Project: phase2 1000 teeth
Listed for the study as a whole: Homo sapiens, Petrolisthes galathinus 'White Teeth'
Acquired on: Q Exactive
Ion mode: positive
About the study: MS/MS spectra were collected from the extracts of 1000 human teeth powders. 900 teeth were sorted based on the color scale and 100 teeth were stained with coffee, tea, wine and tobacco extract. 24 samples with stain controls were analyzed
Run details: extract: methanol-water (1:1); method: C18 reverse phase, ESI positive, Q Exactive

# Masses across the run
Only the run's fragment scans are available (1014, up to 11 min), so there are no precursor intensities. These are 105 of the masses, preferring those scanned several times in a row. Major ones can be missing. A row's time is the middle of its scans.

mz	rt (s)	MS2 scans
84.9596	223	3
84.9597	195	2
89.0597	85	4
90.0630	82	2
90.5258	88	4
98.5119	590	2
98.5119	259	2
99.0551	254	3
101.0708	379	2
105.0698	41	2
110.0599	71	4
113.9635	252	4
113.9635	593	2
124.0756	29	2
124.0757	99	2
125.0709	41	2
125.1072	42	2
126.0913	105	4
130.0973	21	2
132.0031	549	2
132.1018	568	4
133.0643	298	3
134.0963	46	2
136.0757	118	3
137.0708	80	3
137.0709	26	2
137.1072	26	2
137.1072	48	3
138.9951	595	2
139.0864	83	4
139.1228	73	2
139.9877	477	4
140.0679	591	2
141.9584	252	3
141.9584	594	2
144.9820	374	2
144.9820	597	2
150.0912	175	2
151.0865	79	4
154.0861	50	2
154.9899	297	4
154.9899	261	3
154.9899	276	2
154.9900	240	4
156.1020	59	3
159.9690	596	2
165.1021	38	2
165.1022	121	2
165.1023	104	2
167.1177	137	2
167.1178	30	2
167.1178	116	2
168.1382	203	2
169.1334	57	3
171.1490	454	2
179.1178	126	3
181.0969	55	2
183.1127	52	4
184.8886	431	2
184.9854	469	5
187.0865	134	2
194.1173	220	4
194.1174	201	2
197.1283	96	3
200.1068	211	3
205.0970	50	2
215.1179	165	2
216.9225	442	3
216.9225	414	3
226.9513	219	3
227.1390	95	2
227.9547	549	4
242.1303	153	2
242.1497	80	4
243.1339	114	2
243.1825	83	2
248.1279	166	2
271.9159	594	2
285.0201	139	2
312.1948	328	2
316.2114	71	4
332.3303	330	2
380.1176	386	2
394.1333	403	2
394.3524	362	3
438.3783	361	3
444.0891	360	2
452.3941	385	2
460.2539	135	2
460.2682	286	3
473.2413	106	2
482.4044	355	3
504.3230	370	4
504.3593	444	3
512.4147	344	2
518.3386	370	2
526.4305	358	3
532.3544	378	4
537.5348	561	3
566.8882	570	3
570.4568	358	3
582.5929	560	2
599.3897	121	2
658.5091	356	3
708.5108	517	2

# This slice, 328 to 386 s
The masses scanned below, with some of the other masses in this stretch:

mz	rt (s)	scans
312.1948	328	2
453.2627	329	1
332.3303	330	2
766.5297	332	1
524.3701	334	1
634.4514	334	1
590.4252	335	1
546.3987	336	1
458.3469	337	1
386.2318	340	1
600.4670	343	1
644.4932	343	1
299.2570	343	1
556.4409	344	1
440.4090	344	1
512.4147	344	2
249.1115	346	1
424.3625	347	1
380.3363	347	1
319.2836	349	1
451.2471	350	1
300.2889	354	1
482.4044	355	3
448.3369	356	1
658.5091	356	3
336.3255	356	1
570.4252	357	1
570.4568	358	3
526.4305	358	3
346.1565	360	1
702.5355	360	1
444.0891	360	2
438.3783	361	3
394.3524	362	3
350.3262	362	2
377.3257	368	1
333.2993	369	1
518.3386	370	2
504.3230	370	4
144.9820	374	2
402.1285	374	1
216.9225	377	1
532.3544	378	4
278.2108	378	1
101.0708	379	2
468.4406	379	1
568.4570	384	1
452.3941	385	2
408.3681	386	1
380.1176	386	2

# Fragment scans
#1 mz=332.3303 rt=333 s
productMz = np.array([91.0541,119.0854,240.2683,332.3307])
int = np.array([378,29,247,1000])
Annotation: Benzyl-dimethyl-tetradecylammonium, CCCCCCCCCCCCCC[N+](C)(C)Cc1ccccc1 or a close isomer (C23H42N, [M]+). Class: Benzene and substituted derivatives.
Peak assignments:
  332.3307 precursor
  240.2683 C16H34N+ (C7H8 lost)
  119.0854 C9H11+
  91.0541 C7H7+

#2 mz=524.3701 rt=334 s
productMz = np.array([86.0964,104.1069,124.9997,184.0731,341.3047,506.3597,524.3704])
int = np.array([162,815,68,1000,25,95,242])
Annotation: LPC 18:0, C26H54NO7P, [M+H]+; lysophosphatidylcholine by its class-specific fragments. The spectrum gives chain length, not branching or attachment site.
Peak assignments:
  524.3704 precursor
  506.3597 C26H53NO6P+ (H2O lost)
  184.0731 C5H15NO4P+
  124.9997 C2H6O4P+
  104.1069 C5H14NO+
  86.0964 C5H12N+

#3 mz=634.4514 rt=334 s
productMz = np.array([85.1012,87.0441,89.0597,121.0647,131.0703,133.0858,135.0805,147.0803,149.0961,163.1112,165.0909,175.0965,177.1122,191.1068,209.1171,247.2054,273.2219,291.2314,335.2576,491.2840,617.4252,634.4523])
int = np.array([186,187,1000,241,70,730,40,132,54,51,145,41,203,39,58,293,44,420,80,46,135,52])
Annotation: Level 2: Nonoxynol-9 | C33H60O10 | [M+NH4]+ | CCCCCCCCCc1ccc(OCCOCCOCCOCCOCCOCCOCCOCCOCCO)cc1. Belongs to Phenol ethers.
Peak assignments:
  634.4523 precursor
  617.4252 C33H61O10+ (NH3 lost)
  491.2840 C24H43O10+ (*c1ccc(OCCOCCOCCOCCOCCOCCOCCOCCOCCO)cc1)
  335.2576 C21H35O3+ (*CCOCCOCCOc1ccc(CCCCCCCCC)cc1)
  291.2314 C19H31O2+ (*CCOCCOc1ccc(CCCCCCCCC)cc1)
  273.2219 C19H29O+
  247.2054 C17H27O+ (*CCOc1ccc(CCCCCCCCC)cc1)
  209.1171 C12H17O3+
  191.1068 C12H15O2+
  177.1122 C8H17O4+ (*CCOCCOCCOCCO)
  175.0965 C8H15O4+
  165.0909 C10H13O2+
  163.1112 C11H15O+
  149.0961 C10H13O+
  147.0803 C10H11O+
  135.0805 C9H11O+
  133.0858 C6H13O3+ (*CCOCCOCCO)
  131.0703 C6H11O3+
  121.0647 C8H9O+
  89.0597 C4H9O2+ (*CCOCCO)
  87.0441 C4H7O2+
  85.1012 C6H13+ (*CCCCCC)

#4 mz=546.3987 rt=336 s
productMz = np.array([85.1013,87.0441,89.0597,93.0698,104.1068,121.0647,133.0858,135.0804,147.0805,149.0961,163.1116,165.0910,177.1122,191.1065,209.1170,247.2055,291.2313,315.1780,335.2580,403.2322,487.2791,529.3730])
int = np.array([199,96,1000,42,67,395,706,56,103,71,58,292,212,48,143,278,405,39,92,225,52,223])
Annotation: Ion formula C29H56NO8+; adduct and structure open. Class: Benzene and substituted derivatives.
Peak assignments:
  529.3730 C29H53O8+ (NH3 lost)
  403.2322 C20H35O8+
  291.2313 C19H31O2+
  247.2055 C17H27O+
  209.1170 C12H17O3+
  191.1065 C12H15O2+
  165.0910 C10H13O2+
  163.1116 C11H15O+
  149.0961 C10H13O+
  147.0805 C10H11O+
  135.0804 C9H11O+
  121.0647 C8H9O+
  93.0698 C7H9+
  87.0441 C4H7O2+
  85.1013 C6H13+

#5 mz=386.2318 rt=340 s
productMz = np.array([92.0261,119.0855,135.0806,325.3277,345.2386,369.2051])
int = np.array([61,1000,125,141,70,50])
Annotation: Tentative composition C23H32NO4+.
Peak assignments:
  369.2051 C23H29O4+ (NH3 lost)
  135.0806 C9H11O+
  119.0855 C9H11+

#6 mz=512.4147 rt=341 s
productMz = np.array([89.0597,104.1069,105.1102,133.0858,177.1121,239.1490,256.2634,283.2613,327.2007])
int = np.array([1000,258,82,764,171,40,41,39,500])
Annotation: Ion formula C26H58NO8+; adduct and structure open. Class: Organooxygen compounds.
Peak assignments:
  327.2007 C14H31O8+
  256.2634 C16H34NO+
  239.1490 C10H23O6+
  177.1121 C8H17O4+
  133.0858 C6H13O3+
  89.0597 C4H9O2+

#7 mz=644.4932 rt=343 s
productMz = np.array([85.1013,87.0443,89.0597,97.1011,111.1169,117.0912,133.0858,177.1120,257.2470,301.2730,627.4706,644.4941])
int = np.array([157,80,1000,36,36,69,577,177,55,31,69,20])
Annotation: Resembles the [M+NH4]+ spectrum of Polidocanol (CCCCCCCCCCCCOCCOCCOCCOCCOCCOCCOCCOCCOCCO, m/z 600.4681); the precursor differs by +C2H4O. Likely C32H66O11, observed as [M+NH4]+. The scaffold is a hypothesis.
Peak assignments:
  644.4941 precursor
  301.2730 C18H37O3+
  257.2470 C16H33O2+
  177.1120 C8H17O4+
  133.0858 C6H13O3+
  117.0912 C6H13O2+
  111.1169 C8H15+
  97.1011 C7H13+
  89.0597 C4H9O2+
  87.0443 C4H7O2+
  85.1013 C6H13+

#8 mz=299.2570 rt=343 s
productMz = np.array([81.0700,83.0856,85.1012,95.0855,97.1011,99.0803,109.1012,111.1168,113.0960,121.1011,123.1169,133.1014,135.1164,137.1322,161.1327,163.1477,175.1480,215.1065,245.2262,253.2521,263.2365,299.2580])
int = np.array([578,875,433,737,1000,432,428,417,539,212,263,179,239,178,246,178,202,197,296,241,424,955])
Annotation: Ion formula C18H35O3+; adduct and structure open.
Peak assignments:
  299.2580 precursor
  263.2365 C18H31O+ (2 H2O lost)
  253.2521 C17H33O+ (CH2O2 lost)
  245.2262 C18H29+ (3 H2O lost)
  163.1477 C12H19+
  161.1327 C12H17+
  137.1322 C10H17+
  135.1164 C10H15+
  133.1014 C10H13+
  123.1169 C9H15+
  121.1011 C9H13+
  113.0960 C7H13O+
  111.1168 C8H15+
  109.1012 C8H13+
  99.0803 C6H11O+
  97.1011 C7H13+
  95.0855 C7H11+
  85.1012 C6H13+
  83.0856 C6H11+
  81.0700 C6H9+

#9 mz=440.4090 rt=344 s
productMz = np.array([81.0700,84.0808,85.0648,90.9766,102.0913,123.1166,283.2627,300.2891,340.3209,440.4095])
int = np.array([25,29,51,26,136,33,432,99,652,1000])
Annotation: C27H54NO3+; most likely C27H53NO3 as [M+H]+. No structure assigned. Class: Fatty Acyls.
Structure candidates for C27H53NO3 [M+H]+, most likely first:
  CCCCCCCCCCCCCCCC(=O)OCCN1C(C)(C)CC(O)CC1(C)C (in silico), p=20%
  other, p=80%
Peak assignments:
  440.4095 precursor
  340.3209 C21H42NO2+
  300.2891 C18H38NO2+
  283.2627 C18H35O2+
  123.1166 C9H15+
  102.0913 C5H12NO+
  85.0648 C5H9O+
  84.0808 C5H10N+

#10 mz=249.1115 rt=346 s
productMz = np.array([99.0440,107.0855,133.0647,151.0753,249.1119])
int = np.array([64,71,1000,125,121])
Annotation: Ion formula C14H17O4+; adduct and structure open.
Peak assignments:
  249.1119 precursor
  151.0753 C9H11O2+ (C5H6O2 lost)
  133.0647 C9H9O+
  107.0855 C8H11+
  99.0440 C5H7O2+

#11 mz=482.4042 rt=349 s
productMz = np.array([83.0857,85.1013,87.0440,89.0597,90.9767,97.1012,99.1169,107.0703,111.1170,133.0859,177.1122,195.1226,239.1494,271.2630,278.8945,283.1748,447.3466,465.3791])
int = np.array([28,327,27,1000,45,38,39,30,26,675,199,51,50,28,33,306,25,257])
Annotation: C25H56NO7+; most likely C25H52O7 as [M+NH4]+. No structure assigned. Class: Organooxygen compounds.
Peak assignments:
  465.3791 C25H53O7+ (NH3 lost)
  283.1748 C12H27O7+
  239.1494 C10H23O6+
  195.1226 C8H19O5+
  85.1013 C6H13+

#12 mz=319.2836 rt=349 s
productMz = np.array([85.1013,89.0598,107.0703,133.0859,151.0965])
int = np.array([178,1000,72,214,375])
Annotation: Triethylene Glycol Monododecyl Ether, C18H38O4, [M+H]+, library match (level 2). SMILES CCCCCCCCCCCCOCCOCCOCCO The spectrum does not place double bonds or branches.
Peak assignments:
  151.0965 C6H15O4+
  107.0703 C4H11O3+
  85.1013 C6H13+

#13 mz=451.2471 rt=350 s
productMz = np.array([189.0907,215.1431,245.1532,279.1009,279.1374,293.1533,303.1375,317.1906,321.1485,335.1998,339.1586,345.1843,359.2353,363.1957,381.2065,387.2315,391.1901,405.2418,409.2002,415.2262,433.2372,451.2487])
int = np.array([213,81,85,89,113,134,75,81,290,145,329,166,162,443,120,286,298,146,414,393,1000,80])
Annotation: Ion formula C28H35O5+; adduct and structure open.
Peak assignments:
  451.2487 precursor
  433.2372 C28H33O4+ (H2O lost)
  415.2262 C28H31O3+ (2 H2O lost)
  409.2002 C25H29O5+ (C3H6 lost)
  405.2418 C27H33O3+ (CH2O2 lost)
  391.1901 C25H27O4+ (C3H8O lost)
  387.2315 C27H31O2+ (CH2O2 + H2O lost)
  381.2065 C24H29O4+ (C4H6O lost)
  363.1957 C24H27O3+ (C4H8O2 lost)
  359.2353 C26H31O+ (C2H4O4 lost)
  345.1843 C24H25O2+
  339.1586 C21H23O4+
  335.1998 C23H27O2+
  321.1485 C21H21O3+
  317.1906 C23H25O+
  303.1375 C21H19O2+
  293.1533 C20H21O2+
  279.1374 C19H19O2+
  279.1009 C18H15O3+
  245.1532 C16H21O2+
  215.1431 C15H19O+
  189.0907 C12H13O2+

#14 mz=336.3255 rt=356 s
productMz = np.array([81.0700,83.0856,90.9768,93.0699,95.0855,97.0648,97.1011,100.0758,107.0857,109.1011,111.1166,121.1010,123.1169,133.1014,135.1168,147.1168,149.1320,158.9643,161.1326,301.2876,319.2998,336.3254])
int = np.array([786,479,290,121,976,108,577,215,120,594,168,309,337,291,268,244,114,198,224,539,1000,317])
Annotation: C22H42NO+; most likely C22H41NO as [M+H]+. No structure assigned.
Peak assignments:
  336.3254 precursor
  319.2998 C22H39O+ (NH3 lost)
  301.2876 C22H37+ (H2O + NH3 lost)
  161.1326 C12H17+
  149.1320 C11H17+
  147.1168 C11H15+
  135.1168 C10H15+
  133.1014 C10H13+
  123.1169 C9H15+
  121.1010 C9H13+
  111.1166 C8H15+
  109.1011 C8H13+
  107.0857 C8H11+
  100.0758 C5H10NO+
  97.1011 C7H13+
  97.0648 C6H9O+
  95.0855 C7H11+
  93.0699 C7H9+
  83.0856 C6H11+
  81.0700 C6H9+

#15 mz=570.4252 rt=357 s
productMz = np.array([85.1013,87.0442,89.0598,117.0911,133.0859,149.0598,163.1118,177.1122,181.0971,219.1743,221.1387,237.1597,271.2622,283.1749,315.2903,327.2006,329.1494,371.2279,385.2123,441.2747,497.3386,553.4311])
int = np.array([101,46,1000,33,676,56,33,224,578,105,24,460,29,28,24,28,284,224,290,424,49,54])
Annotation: Best structure, with high confidence: Antioxidant 1024, CC(C)(C)c1cc(CCC(=O)NNC(=O)CCc2cc(C(C)(C)C)c(O)c(C(C)(C)C)c2)cc(C(C)(C)C)c1O (C34H52N2O4, [M+NH4]+).
Structure candidates for C34H52N2O4 [M+NH4]+, most likely first:
  Antioxidant 1024, CC(C)(C)c1cc(CCC(=O)NNC(=O)CCc2cc(C(C)(C)C)c(O)c(C(C)(C)C)c2)cc(C(C)(C)C)c1O, p=92%
  other, p=8%
Peak assignments:
  497.3386 C30H45N2O4+ (C4H11N lost)
  441.2747 C26H37N2O4+
  385.2123 C22H29N2O4+
  329.1494 C18H21N2O4+
  237.1597 C13H21N2O2+
  219.1743 C15H23O+ (*Cc1cc(C(C)(C)C)c(O)c(C(C)(C)C)c1)
  181.0971 C9H13N2O2+
  149.0598 C9H9O2+
  87.0442 C4H7O2+
  85.1013 C6H13+

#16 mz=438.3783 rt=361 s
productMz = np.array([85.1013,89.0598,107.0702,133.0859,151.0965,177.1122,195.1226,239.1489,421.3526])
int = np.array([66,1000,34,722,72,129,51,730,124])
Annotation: C23H52NO6+; most likely C23H48O6 as [M+NH4]+. No structure assigned. Class: Organooxygen compounds.
Peak assignments:
  421.3526 C23H49O6+ (NH3 lost)
  239.1489 C10H23O6+
  195.1226 C8H19O5+
  151.0965 C6H15O4+
  85.1013 C6H13+

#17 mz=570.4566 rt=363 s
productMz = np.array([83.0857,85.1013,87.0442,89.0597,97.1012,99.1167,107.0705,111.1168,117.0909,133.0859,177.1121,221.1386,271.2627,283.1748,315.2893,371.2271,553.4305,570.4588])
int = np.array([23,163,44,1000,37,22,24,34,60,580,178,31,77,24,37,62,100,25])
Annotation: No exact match. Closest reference: Polidocanol, CCCCCCCCCCCCOCCOCCOCCOCCOCCOCCOCCOCCOCCO ([M+NH4]+ 600.4681), shifted by -30.0106 (-CH2O). That gives C29H60O9 ([M+NH4]+). The link is tentative.
Peak assignments:
  570.4588 precursor
  553.4305 C29H61O9+ (NH3 lost)
  371.2271 C16H35O9+
  283.1748 C12H27O7+
  271.2627 C17H35O2+
  221.1386 C10H21O5+
  177.1121 C8H17O4+
  133.0859 C6H13O3+
  117.0909 C6H13O2+
  111.1168 C8H15+
  107.0705 C4H11O3+
  99.1167 C7H15+
  97.1012 C7H13+
  89.0597 C4H9O2+
  87.0442 C4H7O2+
  85.1013 C6H13+
  83.0857 C6H11+

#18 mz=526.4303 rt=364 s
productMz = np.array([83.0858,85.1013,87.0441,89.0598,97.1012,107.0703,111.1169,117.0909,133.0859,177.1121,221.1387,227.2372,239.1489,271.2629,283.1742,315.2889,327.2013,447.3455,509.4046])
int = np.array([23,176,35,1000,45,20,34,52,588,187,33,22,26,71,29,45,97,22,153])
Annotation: C27H60NO8+; most likely C27H56O8 as [M+NH4]+. No structure assigned. Class: Organooxygen compounds.
Structure candidates for C27H56O8 [M+NH4]+, most likely first:
  CCCCCCCCCCCCCOCCOCCOCCOCCOCCOCCOCCO, p=19%
  CCCCCCCCCCCC(C)OCCOCCOCCOCCOCCOCCOCCO (in silico), p=10%
  other, p=71%
Peak assignments:
  509.4046 C27H57O8+ (NH3 lost)
  327.2013 C14H31O8+
  271.2629 C17H35O2+
  117.0909 C6H13O2+
  97.1012 C7H13+
  85.1013 C6H13+

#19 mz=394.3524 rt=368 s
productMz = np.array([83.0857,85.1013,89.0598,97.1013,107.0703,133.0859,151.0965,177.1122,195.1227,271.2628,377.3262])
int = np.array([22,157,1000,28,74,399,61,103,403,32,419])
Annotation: C21H48NO5+; most likely C21H44O5 as [M+NH4]+. No structure assigned. Class: Organooxygen compounds.
Structure candidates for C21H44O5 [M+NH4]+, most likely first:
  2-[2-[2-(2-tridecoxyethoxy)ethoxy]ethoxy]ethanol, CCCCCCCCCCCCCOCCOCCOCCOCCO, p=39%
  2-[2-[2-[2-(11-methyldodecoxy)ethoxy]ethoxy]ethoxy]ethanol, CC(C)CCCCCCCCCCOCCOCCOCCOCCO, p=11%
  CCCCCCCCCC(C)CCOCCOCCOCCOCCO (in silico), p=3%
  other, p=47%
Peak assignments:
  377.3262 C21H45O5+ (NH3 lost)
  195.1227 C8H19O5+
  151.0965 C6H15O4+
  107.0703 C4H11O3+
  85.1013 C6H13+

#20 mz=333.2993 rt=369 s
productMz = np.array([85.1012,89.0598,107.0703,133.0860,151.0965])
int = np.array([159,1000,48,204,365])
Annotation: Ion formula C19H41O4+; adduct and structure open. Class: Organooxygen compounds.
Peak assignments:
  151.0965 C6H15O4+
  107.0703 C4H11O3+
  85.1012 C6H13+

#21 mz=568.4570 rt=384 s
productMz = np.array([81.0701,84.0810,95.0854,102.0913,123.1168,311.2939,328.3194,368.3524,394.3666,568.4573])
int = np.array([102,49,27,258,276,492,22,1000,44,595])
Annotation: Ion formula C33H62NO6+; adduct and structure open. Class: Fatty Acyls.
Peak assignments:
  568.4573 precursor
  394.3666 C25H48NO2+
  368.3524 C23H46NO2+
  311.2939 C20H39O2+
  123.1168 C9H15+
  102.0913 C5H12NO+
  84.0810 C5H10N+
  81.0701 C6H9+

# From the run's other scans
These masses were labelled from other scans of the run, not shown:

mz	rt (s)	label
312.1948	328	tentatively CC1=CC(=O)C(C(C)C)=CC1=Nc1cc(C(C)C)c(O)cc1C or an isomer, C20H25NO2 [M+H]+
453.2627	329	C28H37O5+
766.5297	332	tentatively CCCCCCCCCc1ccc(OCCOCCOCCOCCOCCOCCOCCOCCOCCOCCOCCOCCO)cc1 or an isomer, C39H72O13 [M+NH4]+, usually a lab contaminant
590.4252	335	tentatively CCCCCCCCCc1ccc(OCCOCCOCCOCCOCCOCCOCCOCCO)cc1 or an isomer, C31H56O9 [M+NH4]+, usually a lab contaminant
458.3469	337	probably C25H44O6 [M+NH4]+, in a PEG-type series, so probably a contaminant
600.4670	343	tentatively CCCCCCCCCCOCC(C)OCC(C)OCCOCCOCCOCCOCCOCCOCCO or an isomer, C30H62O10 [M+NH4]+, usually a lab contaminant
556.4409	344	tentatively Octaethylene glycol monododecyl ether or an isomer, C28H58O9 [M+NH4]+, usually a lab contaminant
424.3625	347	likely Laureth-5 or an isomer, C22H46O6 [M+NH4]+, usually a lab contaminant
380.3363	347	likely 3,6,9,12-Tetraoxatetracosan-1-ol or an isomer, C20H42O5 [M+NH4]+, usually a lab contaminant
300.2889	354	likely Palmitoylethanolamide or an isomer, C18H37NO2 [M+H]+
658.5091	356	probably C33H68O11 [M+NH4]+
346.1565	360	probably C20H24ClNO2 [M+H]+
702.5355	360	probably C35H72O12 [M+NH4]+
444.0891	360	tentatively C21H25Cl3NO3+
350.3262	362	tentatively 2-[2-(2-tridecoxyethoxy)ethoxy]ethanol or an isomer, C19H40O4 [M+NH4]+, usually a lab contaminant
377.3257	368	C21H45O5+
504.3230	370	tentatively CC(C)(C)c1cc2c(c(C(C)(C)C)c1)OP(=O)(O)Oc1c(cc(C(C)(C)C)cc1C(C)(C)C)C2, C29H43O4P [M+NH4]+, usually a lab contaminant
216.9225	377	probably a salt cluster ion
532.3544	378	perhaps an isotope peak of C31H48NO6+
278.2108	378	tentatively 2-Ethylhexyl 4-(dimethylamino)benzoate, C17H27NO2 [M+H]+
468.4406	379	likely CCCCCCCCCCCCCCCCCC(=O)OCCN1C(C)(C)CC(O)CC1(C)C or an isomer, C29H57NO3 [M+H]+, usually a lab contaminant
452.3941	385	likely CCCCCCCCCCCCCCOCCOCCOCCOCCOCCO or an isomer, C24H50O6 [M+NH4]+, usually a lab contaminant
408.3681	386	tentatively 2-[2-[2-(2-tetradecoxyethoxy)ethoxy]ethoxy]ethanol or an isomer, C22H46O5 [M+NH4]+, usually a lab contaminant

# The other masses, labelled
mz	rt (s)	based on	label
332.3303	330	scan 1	Benzyl-dimethyl-tetradecylammonium or an isomer, C23H42N [M]+, usually a lab contaminant
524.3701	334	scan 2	LPC 18:0, C26H54NO7P [M+H]+
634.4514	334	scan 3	putatively Nonoxynol-9, C33H60O10 [M+NH4]+, usually a lab contaminant
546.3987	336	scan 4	C29H56NO8+, in a PEG-type series, so probably a contaminant
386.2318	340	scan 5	tentatively C23H32NO4+
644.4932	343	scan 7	probably C32H66O11 [M+NH4]+, in a PEG-type series, so probably a contaminant
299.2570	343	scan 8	C18H35O3+
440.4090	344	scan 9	probably C27H53NO3 [M+H]+
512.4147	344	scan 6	C26H58NO8+, in a PEG-type series, so probably a contaminant
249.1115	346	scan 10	C14H17O4+
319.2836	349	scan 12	putatively Triethylene Glycol Monododecyl Ether or an isomer, C18H38O4 [M+H]+, usually a lab contaminant
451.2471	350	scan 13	C28H35O5+
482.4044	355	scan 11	probably C25H52O7 [M+NH4]+, in a PEG-type series, so probably a contaminant
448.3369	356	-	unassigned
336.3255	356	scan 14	probably C22H41NO [M+H]+
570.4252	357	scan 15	Antioxidant 1024, C34H52N2O4 [M+NH4]+, usually a lab contaminant
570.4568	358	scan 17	probably C29H60O9 [M+NH4]+, in a PEG-type series, so probably a contaminant
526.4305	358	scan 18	probably C27H56O8 [M+NH4]+, in a PEG-type series, so probably a contaminant
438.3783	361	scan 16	probably C23H48O6 [M+NH4]+, in a PEG-type series, so probably a contaminant
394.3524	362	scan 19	probably C21H44O5 [M+NH4]+, in a PEG-type series, so probably a contaminant
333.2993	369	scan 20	C19H41O4+
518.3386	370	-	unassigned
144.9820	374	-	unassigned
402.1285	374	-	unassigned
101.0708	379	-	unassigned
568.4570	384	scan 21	C33H62NO6+
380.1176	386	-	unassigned